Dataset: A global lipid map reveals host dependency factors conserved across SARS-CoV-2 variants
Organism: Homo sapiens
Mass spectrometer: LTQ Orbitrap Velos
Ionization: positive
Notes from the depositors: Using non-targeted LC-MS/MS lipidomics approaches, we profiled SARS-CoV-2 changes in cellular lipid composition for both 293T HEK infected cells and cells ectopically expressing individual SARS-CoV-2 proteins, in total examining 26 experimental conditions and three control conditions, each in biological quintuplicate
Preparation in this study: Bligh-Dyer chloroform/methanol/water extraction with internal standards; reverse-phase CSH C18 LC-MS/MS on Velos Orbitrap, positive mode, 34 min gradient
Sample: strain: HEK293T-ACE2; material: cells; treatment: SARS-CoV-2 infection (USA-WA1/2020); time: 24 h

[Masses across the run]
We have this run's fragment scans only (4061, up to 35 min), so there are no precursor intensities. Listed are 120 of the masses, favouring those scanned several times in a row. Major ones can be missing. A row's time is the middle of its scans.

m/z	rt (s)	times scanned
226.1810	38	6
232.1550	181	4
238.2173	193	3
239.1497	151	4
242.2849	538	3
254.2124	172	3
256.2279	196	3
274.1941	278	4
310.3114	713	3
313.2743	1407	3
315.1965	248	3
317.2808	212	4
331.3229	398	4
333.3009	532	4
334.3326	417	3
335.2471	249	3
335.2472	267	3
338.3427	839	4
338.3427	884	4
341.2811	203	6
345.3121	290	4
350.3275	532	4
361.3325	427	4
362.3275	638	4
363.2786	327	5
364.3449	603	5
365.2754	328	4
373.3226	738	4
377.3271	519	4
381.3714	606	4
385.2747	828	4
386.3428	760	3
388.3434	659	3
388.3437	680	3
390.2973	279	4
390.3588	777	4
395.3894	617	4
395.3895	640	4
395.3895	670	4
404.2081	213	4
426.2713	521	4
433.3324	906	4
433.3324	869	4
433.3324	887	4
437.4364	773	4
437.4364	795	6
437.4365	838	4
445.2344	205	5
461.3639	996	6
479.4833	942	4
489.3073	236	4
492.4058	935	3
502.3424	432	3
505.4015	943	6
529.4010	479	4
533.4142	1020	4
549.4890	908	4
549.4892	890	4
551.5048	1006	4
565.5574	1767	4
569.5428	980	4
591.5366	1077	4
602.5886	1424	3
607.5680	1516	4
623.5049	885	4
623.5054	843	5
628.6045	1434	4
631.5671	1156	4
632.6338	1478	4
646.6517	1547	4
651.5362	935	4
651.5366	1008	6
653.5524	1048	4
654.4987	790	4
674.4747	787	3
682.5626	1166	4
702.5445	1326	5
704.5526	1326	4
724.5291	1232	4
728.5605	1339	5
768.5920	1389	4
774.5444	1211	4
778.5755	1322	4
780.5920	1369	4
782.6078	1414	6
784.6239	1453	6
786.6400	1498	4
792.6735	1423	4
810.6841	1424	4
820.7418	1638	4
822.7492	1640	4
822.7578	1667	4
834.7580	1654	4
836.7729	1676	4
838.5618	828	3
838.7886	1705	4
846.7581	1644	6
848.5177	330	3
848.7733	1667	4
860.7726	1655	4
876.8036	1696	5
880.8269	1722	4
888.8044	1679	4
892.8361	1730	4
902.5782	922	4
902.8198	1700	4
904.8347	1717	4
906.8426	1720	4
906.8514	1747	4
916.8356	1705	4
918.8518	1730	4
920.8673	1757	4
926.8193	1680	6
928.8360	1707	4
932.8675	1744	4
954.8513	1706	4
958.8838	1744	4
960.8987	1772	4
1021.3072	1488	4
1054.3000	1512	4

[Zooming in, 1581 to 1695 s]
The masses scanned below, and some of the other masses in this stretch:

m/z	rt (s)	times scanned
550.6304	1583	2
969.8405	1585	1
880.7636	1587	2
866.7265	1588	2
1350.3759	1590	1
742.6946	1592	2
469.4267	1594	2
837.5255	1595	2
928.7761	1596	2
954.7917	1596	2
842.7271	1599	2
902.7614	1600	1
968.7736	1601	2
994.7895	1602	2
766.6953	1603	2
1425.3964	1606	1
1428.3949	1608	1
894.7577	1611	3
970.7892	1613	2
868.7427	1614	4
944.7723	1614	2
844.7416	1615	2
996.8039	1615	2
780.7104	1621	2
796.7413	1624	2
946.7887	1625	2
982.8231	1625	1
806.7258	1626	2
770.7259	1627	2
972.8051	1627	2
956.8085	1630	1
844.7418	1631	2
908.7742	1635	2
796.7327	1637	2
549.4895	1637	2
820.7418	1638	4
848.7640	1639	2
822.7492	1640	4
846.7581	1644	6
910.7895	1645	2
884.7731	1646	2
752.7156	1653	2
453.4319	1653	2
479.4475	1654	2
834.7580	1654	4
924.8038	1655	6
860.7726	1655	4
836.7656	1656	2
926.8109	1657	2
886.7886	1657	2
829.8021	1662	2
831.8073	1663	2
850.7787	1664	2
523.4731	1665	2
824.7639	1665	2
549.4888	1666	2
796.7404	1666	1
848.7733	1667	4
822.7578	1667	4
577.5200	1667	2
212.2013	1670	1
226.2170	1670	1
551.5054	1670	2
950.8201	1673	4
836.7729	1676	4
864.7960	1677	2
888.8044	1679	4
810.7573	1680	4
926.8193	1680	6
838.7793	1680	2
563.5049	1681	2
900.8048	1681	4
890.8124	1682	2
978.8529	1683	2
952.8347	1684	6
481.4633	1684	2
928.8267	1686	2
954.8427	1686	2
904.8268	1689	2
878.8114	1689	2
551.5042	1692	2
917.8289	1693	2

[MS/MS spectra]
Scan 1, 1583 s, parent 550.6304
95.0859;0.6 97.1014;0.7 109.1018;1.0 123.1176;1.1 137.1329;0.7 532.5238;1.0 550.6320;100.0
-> Composition C38H80N+; not identified further.

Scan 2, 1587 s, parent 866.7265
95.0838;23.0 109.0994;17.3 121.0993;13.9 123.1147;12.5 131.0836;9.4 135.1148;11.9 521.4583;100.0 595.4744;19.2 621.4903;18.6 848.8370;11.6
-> [M+NH4]+ of TG 52:7, C55H92O6 (rule-based lipid annotation).
Peak assignments:
  621.4903 = C41H65O4+
  595.4744 = C39H63O4+
  521.4583 = C33H61O4+

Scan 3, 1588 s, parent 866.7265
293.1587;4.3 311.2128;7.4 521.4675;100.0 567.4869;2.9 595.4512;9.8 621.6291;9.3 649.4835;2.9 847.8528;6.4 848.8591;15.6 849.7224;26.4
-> Composition C55H96NO6+; not identified further. A better scan would help confirm this.

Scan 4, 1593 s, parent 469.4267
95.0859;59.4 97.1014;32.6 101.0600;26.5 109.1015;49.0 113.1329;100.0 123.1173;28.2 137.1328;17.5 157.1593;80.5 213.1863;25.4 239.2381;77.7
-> Best ion formula, uncertain: C29H57O4+.
Peak assignments:
  239.2381 = C16H31O+
  213.1863 = C13H25O2+
  157.1593 = C10H21O+
  137.1328 = C10H17+
  123.1173 = C9H15+
  113.1329 = C8H17+
  109.1015 = C8H13+
  101.0600 = C5H9O2+
  97.1014 = C7H13+
  95.0859 = C7H11+

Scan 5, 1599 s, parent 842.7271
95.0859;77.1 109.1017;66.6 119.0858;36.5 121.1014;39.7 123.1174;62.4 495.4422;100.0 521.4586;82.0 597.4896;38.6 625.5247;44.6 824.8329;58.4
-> [M+NH4]+ of TG 50:5, C53H92O6 (rule-based lipid annotation).
Peak assignments:
  597.4896 = C39H65O4+
  521.4586 = C33H61O4+
  495.4422 = C31H59O4+
  123.1174 = C9H15+
  121.1014 = C9H13+
  119.0858 = C9H11+
  109.1017 = C8H13+
  95.0859 = C7H11+

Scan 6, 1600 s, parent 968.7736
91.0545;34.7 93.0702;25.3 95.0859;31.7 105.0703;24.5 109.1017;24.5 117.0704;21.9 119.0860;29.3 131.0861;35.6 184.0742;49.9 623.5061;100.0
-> [M+NH4]+ of TG 60:12, C63H98O6 (rule-based lipid annotation). Only the total of carbons and double bonds is known.
Peak assignments:
  623.5061 = C41H67O4+
  131.0861 = C10H11+
  119.0860 = C9H11+
  117.0704 = C9H9+
  109.1017 = C8H13+
  105.0703 = C8H9+
  95.0859 = C7H11+
  93.0702 = C7H9+
  91.0545 = C7H7+

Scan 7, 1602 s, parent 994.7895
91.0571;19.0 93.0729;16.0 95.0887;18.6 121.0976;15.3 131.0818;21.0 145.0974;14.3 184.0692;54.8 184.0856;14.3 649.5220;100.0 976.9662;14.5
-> [M+NH4]+ of TG 62:13, C65H100O6 (rule-based lipid annotation).
Peak assignments:
  649.5220 = C43H69O4+

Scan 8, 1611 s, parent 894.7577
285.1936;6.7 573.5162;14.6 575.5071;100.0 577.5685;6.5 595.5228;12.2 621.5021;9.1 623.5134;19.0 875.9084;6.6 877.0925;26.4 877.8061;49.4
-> Best ion formula, uncertain: C57H100NO6+.
Peak assignments:
  623.5134 = C37H69NO6+•
  575.5071 = C37H67O4+
  573.5162 = C37H67NO3+•

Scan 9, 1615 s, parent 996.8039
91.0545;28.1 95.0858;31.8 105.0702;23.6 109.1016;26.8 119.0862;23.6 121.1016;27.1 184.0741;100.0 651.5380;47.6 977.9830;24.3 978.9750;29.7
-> triacylglycerol; TG 62:12; C65H102O6; [M+NH4]+. Only the total of carbons and double bonds is known.
Peak assignments:
  651.5380 = C43H71O4+
  121.1016 = C9H13+
  119.0862 = C9H11+
  109.1016 = C8H13+
  105.0702 = C8H9+
  95.0858 = C7H11+
  91.0545 = C7H7+

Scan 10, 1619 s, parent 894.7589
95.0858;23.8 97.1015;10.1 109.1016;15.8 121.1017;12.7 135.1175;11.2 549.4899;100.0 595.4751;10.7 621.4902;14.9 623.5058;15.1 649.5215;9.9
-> [M+NH4]+ of TG 54:7, C57H96O6 (rule-based lipid annotation). Only the total of carbons and double bonds is known.
Peak assignments:
  649.5215 = C43H69O4+
  623.5058 = C41H67O4+
  621.4902 = C41H65O4+
  595.4751 = C39H63O4+
  549.4899 = C35H65O4+
  135.1175 = C10H15+
  121.1017 = C9H13+
  109.1016 = C8H13+
  97.1015 = C7H13+
  95.0858 = C7H11+

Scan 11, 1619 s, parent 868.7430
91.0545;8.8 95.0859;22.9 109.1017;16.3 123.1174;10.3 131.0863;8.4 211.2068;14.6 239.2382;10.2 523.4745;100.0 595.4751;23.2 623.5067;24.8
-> [M+NH4]+ of TG 52:6, C55H94O6 (rule-based lipid annotation). Only the total of carbons and double bonds is known.
Peak assignments:
  623.5067 = C41H67O4+
  595.4751 = C39H63O4+
  523.4745 = C33H63O4+
  239.2382 = C16H31O+
  211.2068 = C14H27O+
  131.0863 = C10H11+
  123.1174 = C9H15+
  109.1017 = C8H13+
  95.0859 = C7H11+
  91.0545 = C7H7+

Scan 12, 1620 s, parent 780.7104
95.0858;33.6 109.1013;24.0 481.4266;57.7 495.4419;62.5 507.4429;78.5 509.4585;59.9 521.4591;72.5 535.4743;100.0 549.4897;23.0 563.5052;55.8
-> triacylglycerol; TG 45:1; C48H90O6; [M+NH4]+.
Peak assignments:
  563.5052 = C36H67O4+
  549.4897 = C35H65O4+
  535.4743 = C34H63O4+
  521.4591 = C33H61O4+
  509.4585 = C32H61O4+
  507.4429 = C32H59O4+
  495.4419 = C31H59O4+
  481.4266 = C30H57O4+
  109.1013 = C8H13+
  95.0858 = C7H11+

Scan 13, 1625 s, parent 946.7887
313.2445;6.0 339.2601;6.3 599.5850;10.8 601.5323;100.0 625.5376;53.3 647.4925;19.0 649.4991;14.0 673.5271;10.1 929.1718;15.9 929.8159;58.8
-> Composition C61H104NO6+; not identified further. Likely class: Glycerolipids.
Peak assignments:
  647.4925 = C42H65NO4+•
  625.5376 = C45H69O+

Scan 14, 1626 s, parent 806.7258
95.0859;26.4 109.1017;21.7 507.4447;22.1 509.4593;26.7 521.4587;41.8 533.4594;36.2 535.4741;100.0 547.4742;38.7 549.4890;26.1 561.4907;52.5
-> Level 3: TG 47:2 | C50H92O6 | [M+NH4]+.
Peak assignments:
  561.4907 = C36H65O4+
  549.4890 = C35H65O4+
  547.4742 = C35H63O4+
  535.4741 = C34H63O4+
  533.4594 = C34H61O4+
  521.4587 = C33H61O4+
  509.4593 = C32H61O4+
  507.4447 = C32H59O4+
  109.1017 = C8H13+
  95.0859 = C7H11+

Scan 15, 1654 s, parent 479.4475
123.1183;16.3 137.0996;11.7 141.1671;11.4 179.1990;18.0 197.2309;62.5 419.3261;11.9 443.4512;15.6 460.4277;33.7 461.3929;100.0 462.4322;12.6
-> Best ion formula, uncertain: C31H59O3+. A better scan would help confirm this. Much of the strong signal is not assigned to this ion.

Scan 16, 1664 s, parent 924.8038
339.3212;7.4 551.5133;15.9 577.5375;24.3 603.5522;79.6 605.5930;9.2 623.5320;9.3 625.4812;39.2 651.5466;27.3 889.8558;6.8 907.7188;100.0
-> Composition C59H106NO6+; not identified further.

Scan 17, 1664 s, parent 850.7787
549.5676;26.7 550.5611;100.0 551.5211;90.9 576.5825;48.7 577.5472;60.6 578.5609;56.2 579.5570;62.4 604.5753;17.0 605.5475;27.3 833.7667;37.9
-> Best ion formula, uncertain: C53H102NO6+. The selected precursor is its M+2 isotope peak.

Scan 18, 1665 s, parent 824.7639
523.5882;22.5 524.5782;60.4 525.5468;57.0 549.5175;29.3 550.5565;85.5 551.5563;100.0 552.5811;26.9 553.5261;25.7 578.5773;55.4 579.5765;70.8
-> Best ion formula, uncertain: C51H100NO6+. The selected precursor is its M+2 isotope peak.

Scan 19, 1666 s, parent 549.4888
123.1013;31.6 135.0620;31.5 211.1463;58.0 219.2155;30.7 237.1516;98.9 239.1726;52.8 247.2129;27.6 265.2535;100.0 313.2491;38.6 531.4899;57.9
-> Best ion formula, uncertain: C35H65O4+. Much of the strong signal is not assigned to this ion.

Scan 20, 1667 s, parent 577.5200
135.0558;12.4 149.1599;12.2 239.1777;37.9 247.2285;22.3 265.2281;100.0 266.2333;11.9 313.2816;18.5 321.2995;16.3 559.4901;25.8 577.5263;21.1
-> Composition C37H69O4+; not identified further. A better scan would help confirm this. Much of the strong signal is not assigned to this ion.

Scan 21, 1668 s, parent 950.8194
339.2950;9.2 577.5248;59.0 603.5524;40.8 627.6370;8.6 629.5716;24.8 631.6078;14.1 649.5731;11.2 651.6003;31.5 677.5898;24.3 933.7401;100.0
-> Best ion formula, uncertain: C61H108NO6+. Likely class: Glycerolipids.
Peak assignments:
  677.5898 = C46H77O3+
  651.6003 = C44H77NO2+•
  631.6078 = C45H77N+•
  629.5716 = C38H77O6+
  603.5524 = C43H71O+
  577.5248 = C40H67NO+•

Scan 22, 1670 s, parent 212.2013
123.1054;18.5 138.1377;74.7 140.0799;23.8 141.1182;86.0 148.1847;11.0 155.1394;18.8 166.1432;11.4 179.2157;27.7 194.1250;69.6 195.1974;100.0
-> Best ion formula, uncertain: C13H26NO+. A better scan would help confirm this. Much of the strong signal is not assigned to this ion.

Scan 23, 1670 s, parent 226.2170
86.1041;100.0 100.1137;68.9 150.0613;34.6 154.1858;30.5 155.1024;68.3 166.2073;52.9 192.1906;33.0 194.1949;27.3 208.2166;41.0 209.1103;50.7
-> Best ion formula, uncertain: C14H28NO+. A better scan would help confirm this. Much of the strong signal is not assigned to this ion.

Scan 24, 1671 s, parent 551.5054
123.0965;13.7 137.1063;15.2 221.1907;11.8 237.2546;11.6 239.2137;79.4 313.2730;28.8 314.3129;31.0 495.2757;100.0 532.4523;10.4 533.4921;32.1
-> Best ion formula, uncertain: C35H67O4+. Much of the strong signal is not assigned to this ion.

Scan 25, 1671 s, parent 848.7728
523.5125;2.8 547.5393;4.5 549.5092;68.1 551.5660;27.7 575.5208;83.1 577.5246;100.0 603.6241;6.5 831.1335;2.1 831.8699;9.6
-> Best ion formula, uncertain: C53H102NO6+.

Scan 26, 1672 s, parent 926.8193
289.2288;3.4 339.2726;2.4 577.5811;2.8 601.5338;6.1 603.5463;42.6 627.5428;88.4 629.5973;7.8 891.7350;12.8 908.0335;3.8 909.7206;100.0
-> Composition C59H108NO6+; not identified further. A better scan would help confirm this.

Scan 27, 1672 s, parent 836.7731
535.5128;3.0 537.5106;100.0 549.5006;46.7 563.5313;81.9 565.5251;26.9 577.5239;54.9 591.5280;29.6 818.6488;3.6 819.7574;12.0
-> Best ion formula, uncertain: C52H102NO6+.

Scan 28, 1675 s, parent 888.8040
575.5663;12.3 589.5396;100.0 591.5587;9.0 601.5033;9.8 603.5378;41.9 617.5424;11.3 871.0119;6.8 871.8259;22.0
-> Composition C56H106NO6+; not identified further.

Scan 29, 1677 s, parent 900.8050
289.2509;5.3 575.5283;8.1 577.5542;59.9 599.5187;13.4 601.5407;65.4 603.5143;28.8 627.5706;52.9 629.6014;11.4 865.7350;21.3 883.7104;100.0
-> Best ion formula, uncertain: C57H106NO6+.

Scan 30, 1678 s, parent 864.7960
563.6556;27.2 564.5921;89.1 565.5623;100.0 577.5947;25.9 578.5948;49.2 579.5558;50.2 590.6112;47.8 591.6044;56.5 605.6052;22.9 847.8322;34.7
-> Best ion formula, uncertain: C54H104NO6+. The selected precursor is its M+2 isotope peak.

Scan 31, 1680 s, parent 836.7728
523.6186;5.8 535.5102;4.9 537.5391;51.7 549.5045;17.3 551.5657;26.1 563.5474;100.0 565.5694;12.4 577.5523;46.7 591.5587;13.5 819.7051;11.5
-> Composition C52H102NO6+; not identified further. A better scan would help confirm this.

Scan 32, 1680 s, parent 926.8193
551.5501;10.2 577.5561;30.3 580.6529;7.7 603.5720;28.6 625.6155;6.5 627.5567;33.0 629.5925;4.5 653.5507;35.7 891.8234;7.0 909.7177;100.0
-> Composition C59H108NO6+; not identified further. Likely class: Glycerolipids.
Peak assignments:
  653.5507 = C43H73O4+
  627.5567 = C38H75O6+
  625.6155 = C40H81O4+
  603.5720 = C40H75O3+
  577.5561 = C38H73O3+

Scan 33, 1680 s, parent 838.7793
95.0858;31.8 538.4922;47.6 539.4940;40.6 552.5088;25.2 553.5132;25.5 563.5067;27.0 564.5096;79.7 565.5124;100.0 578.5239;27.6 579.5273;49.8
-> Best ion formula, uncertain: C52H102NO6+. The selected precursor is its M+2 isotope peak.

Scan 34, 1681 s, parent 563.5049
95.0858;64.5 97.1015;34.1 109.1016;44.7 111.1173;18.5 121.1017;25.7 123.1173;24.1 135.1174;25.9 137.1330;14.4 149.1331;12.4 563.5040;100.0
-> Best ion formula, uncertain: C36H67O4+.
Peak assignments:
  563.5040 = C36H67O4+ precursor
  149.1331 = C11H17+
  137.1330 = C10H17+
  135.1174 = C10H15+
  123.1173 = C9H15+
  121.1017 = C9H13+
  111.1173 = C8H15+
  109.1016 = C8H13+
  97.1015 = C7H13+
  95.0858 = C7H11+

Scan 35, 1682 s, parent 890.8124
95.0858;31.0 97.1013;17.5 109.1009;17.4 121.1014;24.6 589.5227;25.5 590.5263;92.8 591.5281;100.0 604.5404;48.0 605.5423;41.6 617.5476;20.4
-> Best ion formula, uncertain: C56H106NO6+. The selected precursor is its M+2 isotope peak.

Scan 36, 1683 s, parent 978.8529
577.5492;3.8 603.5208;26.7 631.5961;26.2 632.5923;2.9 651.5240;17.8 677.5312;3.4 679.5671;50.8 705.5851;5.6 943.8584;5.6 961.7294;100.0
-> Best ion formula, uncertain: C63H112NO6+.

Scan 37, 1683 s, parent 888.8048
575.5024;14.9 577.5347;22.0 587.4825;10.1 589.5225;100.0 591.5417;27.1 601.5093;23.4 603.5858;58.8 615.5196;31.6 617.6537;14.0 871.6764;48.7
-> Composition C56H106NO6+; not identified further.

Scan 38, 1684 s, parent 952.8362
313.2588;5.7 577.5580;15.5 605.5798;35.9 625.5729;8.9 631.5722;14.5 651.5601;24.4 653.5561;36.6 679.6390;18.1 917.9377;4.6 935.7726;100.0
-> Composition C61H110NO6+; not identified further.

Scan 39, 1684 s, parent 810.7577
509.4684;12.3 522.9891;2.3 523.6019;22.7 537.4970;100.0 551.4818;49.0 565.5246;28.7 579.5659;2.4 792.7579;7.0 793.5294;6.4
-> Composition C50H100NO6+; not identified further.

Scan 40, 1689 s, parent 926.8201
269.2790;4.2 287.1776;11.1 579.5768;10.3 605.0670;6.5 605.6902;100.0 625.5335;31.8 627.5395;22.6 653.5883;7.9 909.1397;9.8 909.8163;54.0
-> Composition C59H108NO6+; not identified further.

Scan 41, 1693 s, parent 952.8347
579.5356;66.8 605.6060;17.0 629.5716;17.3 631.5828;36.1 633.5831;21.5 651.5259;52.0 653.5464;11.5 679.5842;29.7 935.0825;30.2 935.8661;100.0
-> Best ion formula, uncertain: C61H110NO6+.
Peak assignments:
  651.5259 = C42H69NO4+•
  633.5831 = C41H77O4+
  631.5828 = C45H75O+
  629.5716 = C38H77O6+
  605.6060 = C44H77+
  579.5356 = C37H71O4+

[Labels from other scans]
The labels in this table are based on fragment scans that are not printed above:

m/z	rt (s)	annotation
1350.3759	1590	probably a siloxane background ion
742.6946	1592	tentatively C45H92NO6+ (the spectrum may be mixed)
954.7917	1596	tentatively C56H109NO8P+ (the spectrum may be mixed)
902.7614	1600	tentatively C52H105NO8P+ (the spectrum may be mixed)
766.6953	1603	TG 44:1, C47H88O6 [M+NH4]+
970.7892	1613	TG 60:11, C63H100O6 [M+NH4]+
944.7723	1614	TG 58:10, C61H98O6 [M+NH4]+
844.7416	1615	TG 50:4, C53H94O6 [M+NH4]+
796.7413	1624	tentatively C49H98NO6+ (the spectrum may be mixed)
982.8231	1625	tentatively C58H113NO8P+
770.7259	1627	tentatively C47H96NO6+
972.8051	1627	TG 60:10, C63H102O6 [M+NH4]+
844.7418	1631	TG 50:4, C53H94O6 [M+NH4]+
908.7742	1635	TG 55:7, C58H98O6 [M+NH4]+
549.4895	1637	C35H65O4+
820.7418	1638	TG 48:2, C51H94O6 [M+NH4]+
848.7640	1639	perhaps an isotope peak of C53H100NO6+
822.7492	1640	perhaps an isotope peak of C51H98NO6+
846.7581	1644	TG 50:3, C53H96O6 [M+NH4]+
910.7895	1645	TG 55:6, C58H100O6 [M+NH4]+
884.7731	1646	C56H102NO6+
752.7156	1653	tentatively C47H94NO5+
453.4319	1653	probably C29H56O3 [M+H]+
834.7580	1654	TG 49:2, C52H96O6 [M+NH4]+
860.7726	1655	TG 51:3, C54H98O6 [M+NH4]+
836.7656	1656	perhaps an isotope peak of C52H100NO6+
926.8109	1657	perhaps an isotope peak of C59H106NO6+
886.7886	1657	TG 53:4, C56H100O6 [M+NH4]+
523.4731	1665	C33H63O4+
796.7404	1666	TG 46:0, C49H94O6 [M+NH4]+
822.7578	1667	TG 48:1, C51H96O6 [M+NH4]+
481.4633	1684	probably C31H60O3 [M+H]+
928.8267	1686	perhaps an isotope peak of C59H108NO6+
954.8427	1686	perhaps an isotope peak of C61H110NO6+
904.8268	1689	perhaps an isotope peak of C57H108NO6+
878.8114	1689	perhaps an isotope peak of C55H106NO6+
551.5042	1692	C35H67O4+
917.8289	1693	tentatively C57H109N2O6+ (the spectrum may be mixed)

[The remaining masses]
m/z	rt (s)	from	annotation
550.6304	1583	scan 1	probably C38H80N+
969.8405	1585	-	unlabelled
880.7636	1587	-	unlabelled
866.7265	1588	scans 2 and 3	TG 52:7, C55H92O6 [M+NH4]+
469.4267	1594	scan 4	tentatively C29H57O4+
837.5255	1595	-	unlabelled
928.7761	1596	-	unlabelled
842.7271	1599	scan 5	TG 50:5, C53H92O6 [M+NH4]+
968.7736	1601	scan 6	TG 60:12, C63H98O6 [M+NH4]+
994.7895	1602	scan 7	TG 62:13, C65H100O6 [M+NH4]+
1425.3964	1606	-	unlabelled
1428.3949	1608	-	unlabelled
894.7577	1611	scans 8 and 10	TG 54:7, C57H96O6 [M+NH4]+
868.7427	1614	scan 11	TG 52:6, C55H94O6 [M+NH4]+
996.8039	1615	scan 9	TG 62:12, C65H102O6 [M+NH4]+
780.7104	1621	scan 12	TG 45:1, C48H90O6 [M+NH4]+
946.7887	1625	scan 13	C61H104NO6+
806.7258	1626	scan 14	TG 47:2, C50H92O6 [M+NH4]+
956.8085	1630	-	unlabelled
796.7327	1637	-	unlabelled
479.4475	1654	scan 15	tentatively C31H59O3+ (the spectrum may be mixed)
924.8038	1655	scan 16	probably C59H106NO6+
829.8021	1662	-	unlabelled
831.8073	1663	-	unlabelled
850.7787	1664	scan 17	perhaps an isotope peak of C53H102NO6+
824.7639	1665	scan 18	perhaps an isotope peak of C51H100NO6+
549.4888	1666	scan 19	tentatively C35H65O4+ (the spectrum may be mixed)
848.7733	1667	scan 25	tentatively C53H102NO6+
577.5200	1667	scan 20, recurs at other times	probably C37H69O4+ (the spectrum may be mixed) (perhaps background, or a peak's tail)
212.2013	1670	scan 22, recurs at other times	tentatively C13H26NO+ (the spectrum may be mixed) (perhaps background, or a peak's tail)
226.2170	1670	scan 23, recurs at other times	tentatively C14H28NO+ (the spectrum may be mixed) (perhaps background, or a peak's tail)
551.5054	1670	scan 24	tentatively C35H67O4+ (the spectrum may be mixed)
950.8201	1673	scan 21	tentatively C61H108NO6+
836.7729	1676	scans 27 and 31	tentatively C52H102NO6+
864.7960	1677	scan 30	perhaps an isotope peak of C54H104NO6+
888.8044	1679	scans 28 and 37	probably C56H106NO6+
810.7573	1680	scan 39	probably C50H100NO6+
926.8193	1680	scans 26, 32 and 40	probably C59H108NO6+
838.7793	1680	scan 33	perhaps an isotope peak of C52H102NO6+
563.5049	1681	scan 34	tentatively C36H67O4+
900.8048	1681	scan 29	tentatively C57H106NO6+
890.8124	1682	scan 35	perhaps an isotope peak of C56H106NO6+
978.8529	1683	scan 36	tentatively C63H112NO6+
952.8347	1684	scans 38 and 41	probably C61H110NO6+